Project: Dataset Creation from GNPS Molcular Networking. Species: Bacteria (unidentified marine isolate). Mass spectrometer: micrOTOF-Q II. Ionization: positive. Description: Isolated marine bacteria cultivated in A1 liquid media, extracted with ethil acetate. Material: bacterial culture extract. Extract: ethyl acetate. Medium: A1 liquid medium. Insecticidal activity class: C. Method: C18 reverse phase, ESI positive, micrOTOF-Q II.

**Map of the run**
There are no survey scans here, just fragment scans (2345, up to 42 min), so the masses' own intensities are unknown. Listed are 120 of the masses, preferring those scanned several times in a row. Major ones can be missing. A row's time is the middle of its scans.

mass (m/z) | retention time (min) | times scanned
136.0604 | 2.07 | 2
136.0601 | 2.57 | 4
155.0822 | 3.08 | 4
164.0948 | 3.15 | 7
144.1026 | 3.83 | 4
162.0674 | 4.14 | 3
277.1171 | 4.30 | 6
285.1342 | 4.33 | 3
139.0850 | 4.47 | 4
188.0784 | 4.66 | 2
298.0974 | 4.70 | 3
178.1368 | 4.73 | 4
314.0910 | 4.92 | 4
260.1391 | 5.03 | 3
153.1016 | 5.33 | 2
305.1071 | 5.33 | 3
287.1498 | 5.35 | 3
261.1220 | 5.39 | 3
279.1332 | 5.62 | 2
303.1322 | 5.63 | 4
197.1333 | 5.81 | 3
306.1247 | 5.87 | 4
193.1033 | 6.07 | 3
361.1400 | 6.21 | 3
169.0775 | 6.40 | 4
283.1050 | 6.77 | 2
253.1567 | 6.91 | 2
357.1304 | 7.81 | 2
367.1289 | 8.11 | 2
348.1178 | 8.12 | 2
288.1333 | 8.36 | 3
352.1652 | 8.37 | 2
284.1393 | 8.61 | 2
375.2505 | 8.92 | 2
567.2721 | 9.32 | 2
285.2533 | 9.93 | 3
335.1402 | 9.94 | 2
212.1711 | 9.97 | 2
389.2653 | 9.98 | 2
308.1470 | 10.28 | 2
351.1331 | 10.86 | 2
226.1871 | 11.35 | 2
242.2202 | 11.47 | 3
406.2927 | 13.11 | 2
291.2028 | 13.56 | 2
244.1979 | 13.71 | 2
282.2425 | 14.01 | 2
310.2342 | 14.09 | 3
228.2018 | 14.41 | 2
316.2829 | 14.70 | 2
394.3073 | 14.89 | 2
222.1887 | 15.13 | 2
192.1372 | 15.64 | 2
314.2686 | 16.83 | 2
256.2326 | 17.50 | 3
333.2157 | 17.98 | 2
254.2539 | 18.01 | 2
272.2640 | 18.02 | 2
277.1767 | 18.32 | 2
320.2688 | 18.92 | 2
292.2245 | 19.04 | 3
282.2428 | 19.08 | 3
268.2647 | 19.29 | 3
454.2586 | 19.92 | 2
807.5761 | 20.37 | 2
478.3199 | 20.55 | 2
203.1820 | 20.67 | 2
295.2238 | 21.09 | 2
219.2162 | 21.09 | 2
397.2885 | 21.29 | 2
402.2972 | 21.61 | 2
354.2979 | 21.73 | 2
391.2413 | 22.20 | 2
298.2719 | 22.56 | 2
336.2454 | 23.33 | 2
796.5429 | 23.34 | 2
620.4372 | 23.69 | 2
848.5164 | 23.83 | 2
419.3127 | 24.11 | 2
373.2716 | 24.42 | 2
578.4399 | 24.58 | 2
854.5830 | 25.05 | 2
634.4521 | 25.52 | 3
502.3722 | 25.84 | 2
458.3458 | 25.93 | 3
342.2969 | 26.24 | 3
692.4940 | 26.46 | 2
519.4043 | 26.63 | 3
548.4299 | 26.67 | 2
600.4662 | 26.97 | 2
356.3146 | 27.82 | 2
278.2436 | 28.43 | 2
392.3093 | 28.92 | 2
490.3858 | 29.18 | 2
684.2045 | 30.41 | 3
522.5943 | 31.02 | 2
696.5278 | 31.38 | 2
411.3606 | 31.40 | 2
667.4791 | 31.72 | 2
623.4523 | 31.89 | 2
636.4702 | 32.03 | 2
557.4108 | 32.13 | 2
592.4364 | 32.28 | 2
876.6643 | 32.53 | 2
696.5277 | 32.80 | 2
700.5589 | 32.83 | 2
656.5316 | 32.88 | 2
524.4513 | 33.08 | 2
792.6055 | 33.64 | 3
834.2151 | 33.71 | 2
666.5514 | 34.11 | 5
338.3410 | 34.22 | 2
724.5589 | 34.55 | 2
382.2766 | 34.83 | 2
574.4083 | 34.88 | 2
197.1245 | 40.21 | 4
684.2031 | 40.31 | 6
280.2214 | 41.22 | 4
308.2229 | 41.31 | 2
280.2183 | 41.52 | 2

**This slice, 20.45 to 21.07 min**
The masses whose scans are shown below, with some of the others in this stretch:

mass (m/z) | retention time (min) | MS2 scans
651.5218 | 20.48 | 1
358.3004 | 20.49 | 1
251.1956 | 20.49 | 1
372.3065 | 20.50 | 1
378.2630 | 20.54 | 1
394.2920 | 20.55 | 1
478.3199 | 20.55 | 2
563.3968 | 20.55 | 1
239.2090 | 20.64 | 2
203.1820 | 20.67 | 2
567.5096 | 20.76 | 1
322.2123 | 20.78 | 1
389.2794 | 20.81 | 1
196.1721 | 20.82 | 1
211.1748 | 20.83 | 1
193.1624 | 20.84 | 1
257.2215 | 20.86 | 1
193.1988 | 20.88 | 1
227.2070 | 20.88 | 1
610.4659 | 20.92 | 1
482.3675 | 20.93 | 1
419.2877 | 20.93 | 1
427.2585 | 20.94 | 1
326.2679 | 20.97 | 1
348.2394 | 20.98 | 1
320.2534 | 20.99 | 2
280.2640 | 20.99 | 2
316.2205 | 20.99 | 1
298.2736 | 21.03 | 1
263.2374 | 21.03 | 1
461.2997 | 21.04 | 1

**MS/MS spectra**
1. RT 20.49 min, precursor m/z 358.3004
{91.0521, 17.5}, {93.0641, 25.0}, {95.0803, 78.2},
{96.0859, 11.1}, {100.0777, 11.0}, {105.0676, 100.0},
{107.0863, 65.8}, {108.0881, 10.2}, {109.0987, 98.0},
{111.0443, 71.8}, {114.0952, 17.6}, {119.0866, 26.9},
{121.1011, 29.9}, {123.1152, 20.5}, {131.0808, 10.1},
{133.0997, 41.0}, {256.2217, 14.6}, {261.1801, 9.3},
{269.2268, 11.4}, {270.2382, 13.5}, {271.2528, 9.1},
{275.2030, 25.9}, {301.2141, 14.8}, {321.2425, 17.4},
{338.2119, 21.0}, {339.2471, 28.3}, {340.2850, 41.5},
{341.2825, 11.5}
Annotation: Neutral losses: H2O to 340.2850. Low-mass fragments fit 121.1011 C9H13+, 107.0863 C8H11+.

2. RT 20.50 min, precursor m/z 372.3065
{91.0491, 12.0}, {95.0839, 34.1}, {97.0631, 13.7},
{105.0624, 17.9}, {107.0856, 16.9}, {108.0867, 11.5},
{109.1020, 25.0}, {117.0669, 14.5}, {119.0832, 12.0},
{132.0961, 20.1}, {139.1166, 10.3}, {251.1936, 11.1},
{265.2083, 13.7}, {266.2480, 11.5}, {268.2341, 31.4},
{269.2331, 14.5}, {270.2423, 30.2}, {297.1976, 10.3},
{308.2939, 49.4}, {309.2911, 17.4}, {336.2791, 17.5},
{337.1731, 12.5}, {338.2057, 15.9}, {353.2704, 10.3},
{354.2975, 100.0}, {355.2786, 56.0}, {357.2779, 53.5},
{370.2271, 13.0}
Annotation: Neutral losses: NH3 to 355.2786. Low-mass fragments fit 109.1020 C8H13+, 107.0856 C8H11+.

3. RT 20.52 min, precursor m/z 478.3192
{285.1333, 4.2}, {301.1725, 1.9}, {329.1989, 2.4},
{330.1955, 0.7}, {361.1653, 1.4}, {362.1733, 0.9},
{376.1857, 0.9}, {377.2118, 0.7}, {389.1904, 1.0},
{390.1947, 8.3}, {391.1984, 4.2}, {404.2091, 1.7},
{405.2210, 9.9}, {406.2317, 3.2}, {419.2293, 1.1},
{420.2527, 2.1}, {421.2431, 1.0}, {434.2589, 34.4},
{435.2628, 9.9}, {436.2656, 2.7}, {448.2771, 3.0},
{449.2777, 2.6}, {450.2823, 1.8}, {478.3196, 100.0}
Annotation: Tentatively CCN=C1C=CC(=C(c2ccc(N(CC)CC)cc2)c2ccc(N(CC)CC)cc2)c2ccccc21 (C33H39N3, [M+H]+).

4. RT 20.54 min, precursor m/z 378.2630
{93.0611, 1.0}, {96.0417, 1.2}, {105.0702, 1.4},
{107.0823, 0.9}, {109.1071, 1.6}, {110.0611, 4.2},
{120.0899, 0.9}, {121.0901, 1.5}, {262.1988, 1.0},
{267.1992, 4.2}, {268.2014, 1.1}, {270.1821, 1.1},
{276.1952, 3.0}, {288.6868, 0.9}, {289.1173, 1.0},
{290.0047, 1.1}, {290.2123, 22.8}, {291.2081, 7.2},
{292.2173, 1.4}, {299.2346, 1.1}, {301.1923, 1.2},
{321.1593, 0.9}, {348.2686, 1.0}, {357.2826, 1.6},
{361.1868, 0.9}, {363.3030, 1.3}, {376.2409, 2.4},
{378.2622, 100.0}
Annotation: Ion formula probably C22H36NO4+.
Peak formulas, by exact mass:
  105.0702 C8H9+
  110.0611 C6H8NO+
  262.1988 C13H28NO4+
  276.1952 C17H26NO2+
  290.2123 C18H28NO2+
  299.2346 C21H31O+
  378.2622 C22H36NO4+ (precursor)

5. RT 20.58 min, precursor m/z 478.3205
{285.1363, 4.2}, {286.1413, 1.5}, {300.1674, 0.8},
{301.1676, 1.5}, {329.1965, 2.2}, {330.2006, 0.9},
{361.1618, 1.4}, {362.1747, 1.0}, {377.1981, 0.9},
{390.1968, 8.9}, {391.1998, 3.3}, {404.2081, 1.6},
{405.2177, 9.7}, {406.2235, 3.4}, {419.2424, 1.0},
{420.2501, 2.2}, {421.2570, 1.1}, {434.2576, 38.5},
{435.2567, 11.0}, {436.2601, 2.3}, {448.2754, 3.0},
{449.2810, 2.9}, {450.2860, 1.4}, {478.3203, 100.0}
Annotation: Tentatively CCN=C1C=CC(=C(c2ccc(N(CC)CC)cc2)c2ccc(N(CC)CC)cc2)c2ccccc21 (C33H39N3, [M+H]+). Class: Benzene and substituted derivatives.
Peak formulas, by exact mass:
  285.1363 C20H17N2+
  329.1965 C23H25N2+
  434.2576 C30H32N3+
  448.2754 C31H34N3+
  478.3203 C33H40N3+ (precursor)
Structure candidates, most likely first:
  CCN=C1C=CC(=C(c2ccc(N(CC)CC)cc2)c2ccc(N(CC)CC)cc2)c2ccccc21 as [M+H]+ 0.57
  cascade blue, CCNc1cc(C(=C2C=CC(=[N+](CC)CC)C=C2)c2ccc(N(CC)CC)cc2)cc2ccccc12 as [M]+ 0.05
  CCN=C1C=C(c2ccc(N(CC)CC)cc2)C(=Cc2ccc(N(CC)CC)cc2)c2ccccc21 as [M+H]+ 0.05
  other 0.33

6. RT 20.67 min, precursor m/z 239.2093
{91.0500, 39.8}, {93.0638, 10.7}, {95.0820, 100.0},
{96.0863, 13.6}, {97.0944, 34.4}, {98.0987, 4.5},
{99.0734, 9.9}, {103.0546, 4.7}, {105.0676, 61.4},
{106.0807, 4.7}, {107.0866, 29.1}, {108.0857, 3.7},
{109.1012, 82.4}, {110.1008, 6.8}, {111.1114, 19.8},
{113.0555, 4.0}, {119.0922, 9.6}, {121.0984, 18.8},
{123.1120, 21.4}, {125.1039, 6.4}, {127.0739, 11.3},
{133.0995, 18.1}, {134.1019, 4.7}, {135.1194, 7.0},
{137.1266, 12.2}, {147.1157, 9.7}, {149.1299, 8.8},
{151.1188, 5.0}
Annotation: Low-mass fragments fit 109.1012 C8H13+.

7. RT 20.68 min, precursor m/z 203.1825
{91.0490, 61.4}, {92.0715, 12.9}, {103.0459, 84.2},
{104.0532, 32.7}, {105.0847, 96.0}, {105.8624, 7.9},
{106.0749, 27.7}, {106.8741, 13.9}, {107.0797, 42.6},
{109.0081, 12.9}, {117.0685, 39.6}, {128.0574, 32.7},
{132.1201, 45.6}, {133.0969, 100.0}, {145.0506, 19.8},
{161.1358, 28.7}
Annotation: Neutral losses: C3H6 to 161.1358.

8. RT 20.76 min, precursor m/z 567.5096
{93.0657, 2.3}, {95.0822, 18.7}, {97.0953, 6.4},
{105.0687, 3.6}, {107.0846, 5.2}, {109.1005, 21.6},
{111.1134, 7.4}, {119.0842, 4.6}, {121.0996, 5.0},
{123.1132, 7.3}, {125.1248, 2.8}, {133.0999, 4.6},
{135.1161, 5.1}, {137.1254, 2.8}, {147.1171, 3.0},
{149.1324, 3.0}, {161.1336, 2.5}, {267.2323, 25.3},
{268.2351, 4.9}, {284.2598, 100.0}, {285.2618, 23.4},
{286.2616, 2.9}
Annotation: Possibly a dimer of the ion at 284.2598. Candidate ion formulas, none certain: C34H67N2O4+, score 0.36.

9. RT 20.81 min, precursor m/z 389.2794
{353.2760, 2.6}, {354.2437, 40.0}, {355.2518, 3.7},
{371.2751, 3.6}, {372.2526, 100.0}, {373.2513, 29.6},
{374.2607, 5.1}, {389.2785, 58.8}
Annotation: Neutral losses: NH3 to 372.2526. Candidate ion formulas, none certain: C23H37N2O3+, score 0.84. If right, neutral C23H36N2O3, [M+H]+. Under C23H37N2O3+: fragment formulas: 373.2513 C22H33N2O3+, 372.2526 C23H34NO3+, 354.2437 C23H32NO2+.

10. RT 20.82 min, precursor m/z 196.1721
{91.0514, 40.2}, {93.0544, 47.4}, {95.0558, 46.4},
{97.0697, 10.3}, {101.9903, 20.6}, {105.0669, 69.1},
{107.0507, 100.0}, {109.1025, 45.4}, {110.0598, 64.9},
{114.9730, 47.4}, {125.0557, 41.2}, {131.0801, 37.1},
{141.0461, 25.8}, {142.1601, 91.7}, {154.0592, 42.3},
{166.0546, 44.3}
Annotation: Low-mass fragments fit 142.1601 C9H20N+, 109.1025 C8H13+.

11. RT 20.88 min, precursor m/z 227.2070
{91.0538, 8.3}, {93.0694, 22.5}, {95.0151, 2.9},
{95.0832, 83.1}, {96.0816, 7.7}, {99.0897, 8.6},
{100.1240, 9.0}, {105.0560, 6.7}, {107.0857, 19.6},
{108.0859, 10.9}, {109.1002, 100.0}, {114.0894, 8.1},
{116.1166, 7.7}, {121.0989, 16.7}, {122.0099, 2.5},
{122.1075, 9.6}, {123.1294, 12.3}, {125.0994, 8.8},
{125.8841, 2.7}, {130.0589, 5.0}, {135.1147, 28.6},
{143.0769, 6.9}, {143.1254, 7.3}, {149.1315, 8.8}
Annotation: Unknown.

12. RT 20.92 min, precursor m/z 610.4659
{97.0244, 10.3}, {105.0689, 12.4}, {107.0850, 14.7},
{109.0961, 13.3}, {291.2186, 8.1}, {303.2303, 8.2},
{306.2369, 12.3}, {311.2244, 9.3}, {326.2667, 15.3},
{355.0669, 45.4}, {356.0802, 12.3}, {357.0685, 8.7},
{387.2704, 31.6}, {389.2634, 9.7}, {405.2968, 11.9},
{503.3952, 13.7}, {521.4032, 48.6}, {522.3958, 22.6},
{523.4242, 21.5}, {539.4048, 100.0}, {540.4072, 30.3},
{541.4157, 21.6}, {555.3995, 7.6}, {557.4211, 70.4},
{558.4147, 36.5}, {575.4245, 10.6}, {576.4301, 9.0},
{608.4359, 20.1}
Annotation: Ion formula probably C35H64NO7+.
Peak formulas, by exact mass:
  105.0689 C8H9+
  107.0850 C8H11+
  303.2303 C20H31O2+
  326.2667 C19H36NO3+
  387.2704 C21H39O6+
  405.2968 C25H41O4+
  503.3952 C28H55O7+
  522.3958 C34H52NO3+
  539.4048 C35H55O4+
  557.4211 C35H57O5+
  558.4147 C34H56NO5+
  575.4245 C35H59O6+

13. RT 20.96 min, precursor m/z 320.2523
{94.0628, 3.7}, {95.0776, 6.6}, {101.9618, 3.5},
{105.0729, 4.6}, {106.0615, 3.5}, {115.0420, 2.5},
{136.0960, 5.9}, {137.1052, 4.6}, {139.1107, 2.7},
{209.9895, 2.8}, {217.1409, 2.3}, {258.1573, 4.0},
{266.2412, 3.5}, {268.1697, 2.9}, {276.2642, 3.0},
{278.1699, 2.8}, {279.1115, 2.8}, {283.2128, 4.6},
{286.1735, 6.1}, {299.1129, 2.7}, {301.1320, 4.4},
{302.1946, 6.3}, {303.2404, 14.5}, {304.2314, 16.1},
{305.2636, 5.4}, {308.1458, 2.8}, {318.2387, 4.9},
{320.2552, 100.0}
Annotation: Ion formula probably C18H35NNaO2+. This ion alone may not settle the call.

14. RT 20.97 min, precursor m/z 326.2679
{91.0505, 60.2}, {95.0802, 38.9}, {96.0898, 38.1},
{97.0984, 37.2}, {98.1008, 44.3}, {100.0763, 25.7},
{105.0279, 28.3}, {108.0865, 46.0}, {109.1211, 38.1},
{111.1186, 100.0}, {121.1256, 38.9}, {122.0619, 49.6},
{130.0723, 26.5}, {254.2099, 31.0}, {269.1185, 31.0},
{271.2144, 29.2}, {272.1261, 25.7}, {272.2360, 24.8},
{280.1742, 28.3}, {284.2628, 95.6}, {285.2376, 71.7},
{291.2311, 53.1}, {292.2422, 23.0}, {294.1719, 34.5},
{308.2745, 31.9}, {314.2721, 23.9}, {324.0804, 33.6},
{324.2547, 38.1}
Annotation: Neutral losses: H2O + NH3 to 291.2311, 3 H2O to 272.2360.

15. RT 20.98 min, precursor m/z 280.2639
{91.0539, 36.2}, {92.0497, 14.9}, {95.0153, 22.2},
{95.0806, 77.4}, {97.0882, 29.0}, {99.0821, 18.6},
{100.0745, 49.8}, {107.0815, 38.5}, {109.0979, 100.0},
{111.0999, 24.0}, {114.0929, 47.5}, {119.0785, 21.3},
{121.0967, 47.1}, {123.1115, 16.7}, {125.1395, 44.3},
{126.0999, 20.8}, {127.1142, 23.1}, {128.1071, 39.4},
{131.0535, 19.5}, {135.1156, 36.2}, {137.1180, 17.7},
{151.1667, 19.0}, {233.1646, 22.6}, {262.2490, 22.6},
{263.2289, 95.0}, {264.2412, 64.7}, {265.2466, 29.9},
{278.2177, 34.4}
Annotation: Ion formula probably C18H34NO+. Some main peaks are unassigned, so the spectrum may be mixed.

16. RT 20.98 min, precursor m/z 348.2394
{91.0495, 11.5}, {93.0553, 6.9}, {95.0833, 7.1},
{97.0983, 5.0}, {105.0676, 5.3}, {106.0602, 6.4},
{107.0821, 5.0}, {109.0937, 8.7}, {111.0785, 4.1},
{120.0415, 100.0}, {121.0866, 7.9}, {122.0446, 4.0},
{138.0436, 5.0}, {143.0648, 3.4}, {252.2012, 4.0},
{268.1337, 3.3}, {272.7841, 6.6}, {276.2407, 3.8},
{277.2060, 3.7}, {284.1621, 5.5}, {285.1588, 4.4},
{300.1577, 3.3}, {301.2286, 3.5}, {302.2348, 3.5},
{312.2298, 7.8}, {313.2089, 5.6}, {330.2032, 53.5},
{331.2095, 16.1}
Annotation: Not annotated.

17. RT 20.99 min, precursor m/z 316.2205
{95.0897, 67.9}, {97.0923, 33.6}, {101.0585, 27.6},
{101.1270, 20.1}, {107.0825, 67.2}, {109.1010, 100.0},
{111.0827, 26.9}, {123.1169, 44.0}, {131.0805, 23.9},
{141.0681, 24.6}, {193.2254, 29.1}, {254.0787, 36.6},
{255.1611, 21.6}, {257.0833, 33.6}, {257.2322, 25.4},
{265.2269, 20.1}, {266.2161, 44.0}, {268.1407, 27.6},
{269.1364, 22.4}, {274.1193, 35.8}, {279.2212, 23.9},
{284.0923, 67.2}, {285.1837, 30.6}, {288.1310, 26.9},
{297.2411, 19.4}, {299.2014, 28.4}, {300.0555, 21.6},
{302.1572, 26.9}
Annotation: Low-mass fragments fit 123.1169 C9H15+.

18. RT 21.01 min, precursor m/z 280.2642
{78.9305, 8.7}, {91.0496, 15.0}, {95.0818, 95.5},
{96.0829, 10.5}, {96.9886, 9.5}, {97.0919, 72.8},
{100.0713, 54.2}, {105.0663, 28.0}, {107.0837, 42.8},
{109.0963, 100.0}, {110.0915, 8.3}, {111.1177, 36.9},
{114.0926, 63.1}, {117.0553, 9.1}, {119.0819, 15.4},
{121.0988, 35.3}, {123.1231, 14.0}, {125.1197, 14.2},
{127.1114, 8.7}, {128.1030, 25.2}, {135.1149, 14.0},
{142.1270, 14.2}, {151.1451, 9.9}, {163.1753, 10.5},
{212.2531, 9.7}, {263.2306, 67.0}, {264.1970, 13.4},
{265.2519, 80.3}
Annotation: Ion formula probably C18H34NO+. Some main peaks are unassigned, so the spectrum may be mixed.

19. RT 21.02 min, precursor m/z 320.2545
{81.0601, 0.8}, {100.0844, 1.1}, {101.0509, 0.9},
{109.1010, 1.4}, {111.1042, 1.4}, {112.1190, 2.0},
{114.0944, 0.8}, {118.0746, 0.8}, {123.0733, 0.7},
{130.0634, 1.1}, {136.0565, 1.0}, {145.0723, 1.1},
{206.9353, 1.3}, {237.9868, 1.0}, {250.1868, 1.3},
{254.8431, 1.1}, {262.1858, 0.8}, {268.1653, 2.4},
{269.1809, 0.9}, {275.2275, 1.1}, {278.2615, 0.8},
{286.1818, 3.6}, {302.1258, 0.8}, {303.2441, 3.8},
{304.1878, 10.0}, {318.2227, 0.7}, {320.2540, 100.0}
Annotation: The ion is C18H35NNaO2+. This ion alone may not settle the call.

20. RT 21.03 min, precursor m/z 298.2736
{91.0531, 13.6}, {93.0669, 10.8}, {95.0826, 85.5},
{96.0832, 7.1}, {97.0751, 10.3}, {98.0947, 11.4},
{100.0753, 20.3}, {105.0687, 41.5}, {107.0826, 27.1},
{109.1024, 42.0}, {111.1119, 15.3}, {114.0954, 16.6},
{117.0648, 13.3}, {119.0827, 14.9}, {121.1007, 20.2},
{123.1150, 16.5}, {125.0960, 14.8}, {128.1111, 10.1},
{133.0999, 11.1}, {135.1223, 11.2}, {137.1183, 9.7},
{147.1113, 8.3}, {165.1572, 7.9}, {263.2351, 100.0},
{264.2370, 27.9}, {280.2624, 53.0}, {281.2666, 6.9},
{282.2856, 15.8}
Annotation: The ion is C18H36NO2+.
Peak formulas, by exact mass:
  91.0531 C7H7+
  98.0947 C6H12N+
  100.0753 C5H10NO+
  105.0687 C8H9+
  109.1024 C8H13+
  121.1007 C9H13+
  123.1150 C9H15+
  125.0960 C8H13O+
  133.0999 C10H13+
  263.2351 C18H31O+
  280.2624 C18H34NO+

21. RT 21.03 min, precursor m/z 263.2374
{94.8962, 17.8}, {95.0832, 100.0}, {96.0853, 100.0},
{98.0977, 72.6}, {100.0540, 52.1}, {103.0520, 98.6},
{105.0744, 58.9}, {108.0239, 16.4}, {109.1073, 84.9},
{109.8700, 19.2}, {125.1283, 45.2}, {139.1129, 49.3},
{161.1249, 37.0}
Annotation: Ion formula probably C18H31O+. This ion alone may not settle the call. Some main peaks are unassigned, so the spectrum may be mixed.

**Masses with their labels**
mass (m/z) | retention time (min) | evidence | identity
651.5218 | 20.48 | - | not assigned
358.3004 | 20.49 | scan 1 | not assigned
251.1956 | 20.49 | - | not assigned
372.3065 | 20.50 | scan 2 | not assigned
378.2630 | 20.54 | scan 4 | tentatively C22H36NO4+
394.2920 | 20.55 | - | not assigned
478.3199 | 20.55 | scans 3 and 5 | tentatively CCN=C1C=CC(=C(c2ccc(N(CC)CC)cc2)c2ccc(N(CC)CC)cc2)c2ccccc21, C33H39N3 [M+H]+, usually a lab contaminant
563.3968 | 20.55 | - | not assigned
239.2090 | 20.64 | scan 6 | not assigned
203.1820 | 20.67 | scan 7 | not assigned
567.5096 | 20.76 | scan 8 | not assigned
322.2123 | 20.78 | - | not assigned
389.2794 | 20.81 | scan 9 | not assigned
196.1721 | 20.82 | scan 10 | not assigned
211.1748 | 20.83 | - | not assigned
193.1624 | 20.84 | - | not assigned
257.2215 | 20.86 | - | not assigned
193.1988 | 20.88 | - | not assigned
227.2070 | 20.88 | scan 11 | not assigned
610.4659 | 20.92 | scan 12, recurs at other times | tentatively C35H64NO7+ (perhaps background, or a peak's tail)
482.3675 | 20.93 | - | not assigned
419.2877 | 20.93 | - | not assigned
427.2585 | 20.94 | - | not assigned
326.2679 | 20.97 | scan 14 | not assigned
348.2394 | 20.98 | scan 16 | not assigned
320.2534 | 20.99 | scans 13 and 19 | tentatively C18H35NNaO2+
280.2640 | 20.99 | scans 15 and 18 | tentatively C18H34NO+ (the spectrum may be mixed)
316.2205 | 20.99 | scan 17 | not assigned
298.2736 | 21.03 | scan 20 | C18H36NO2+
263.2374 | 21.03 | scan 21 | tentatively C18H31O+ (the spectrum may be mixed)
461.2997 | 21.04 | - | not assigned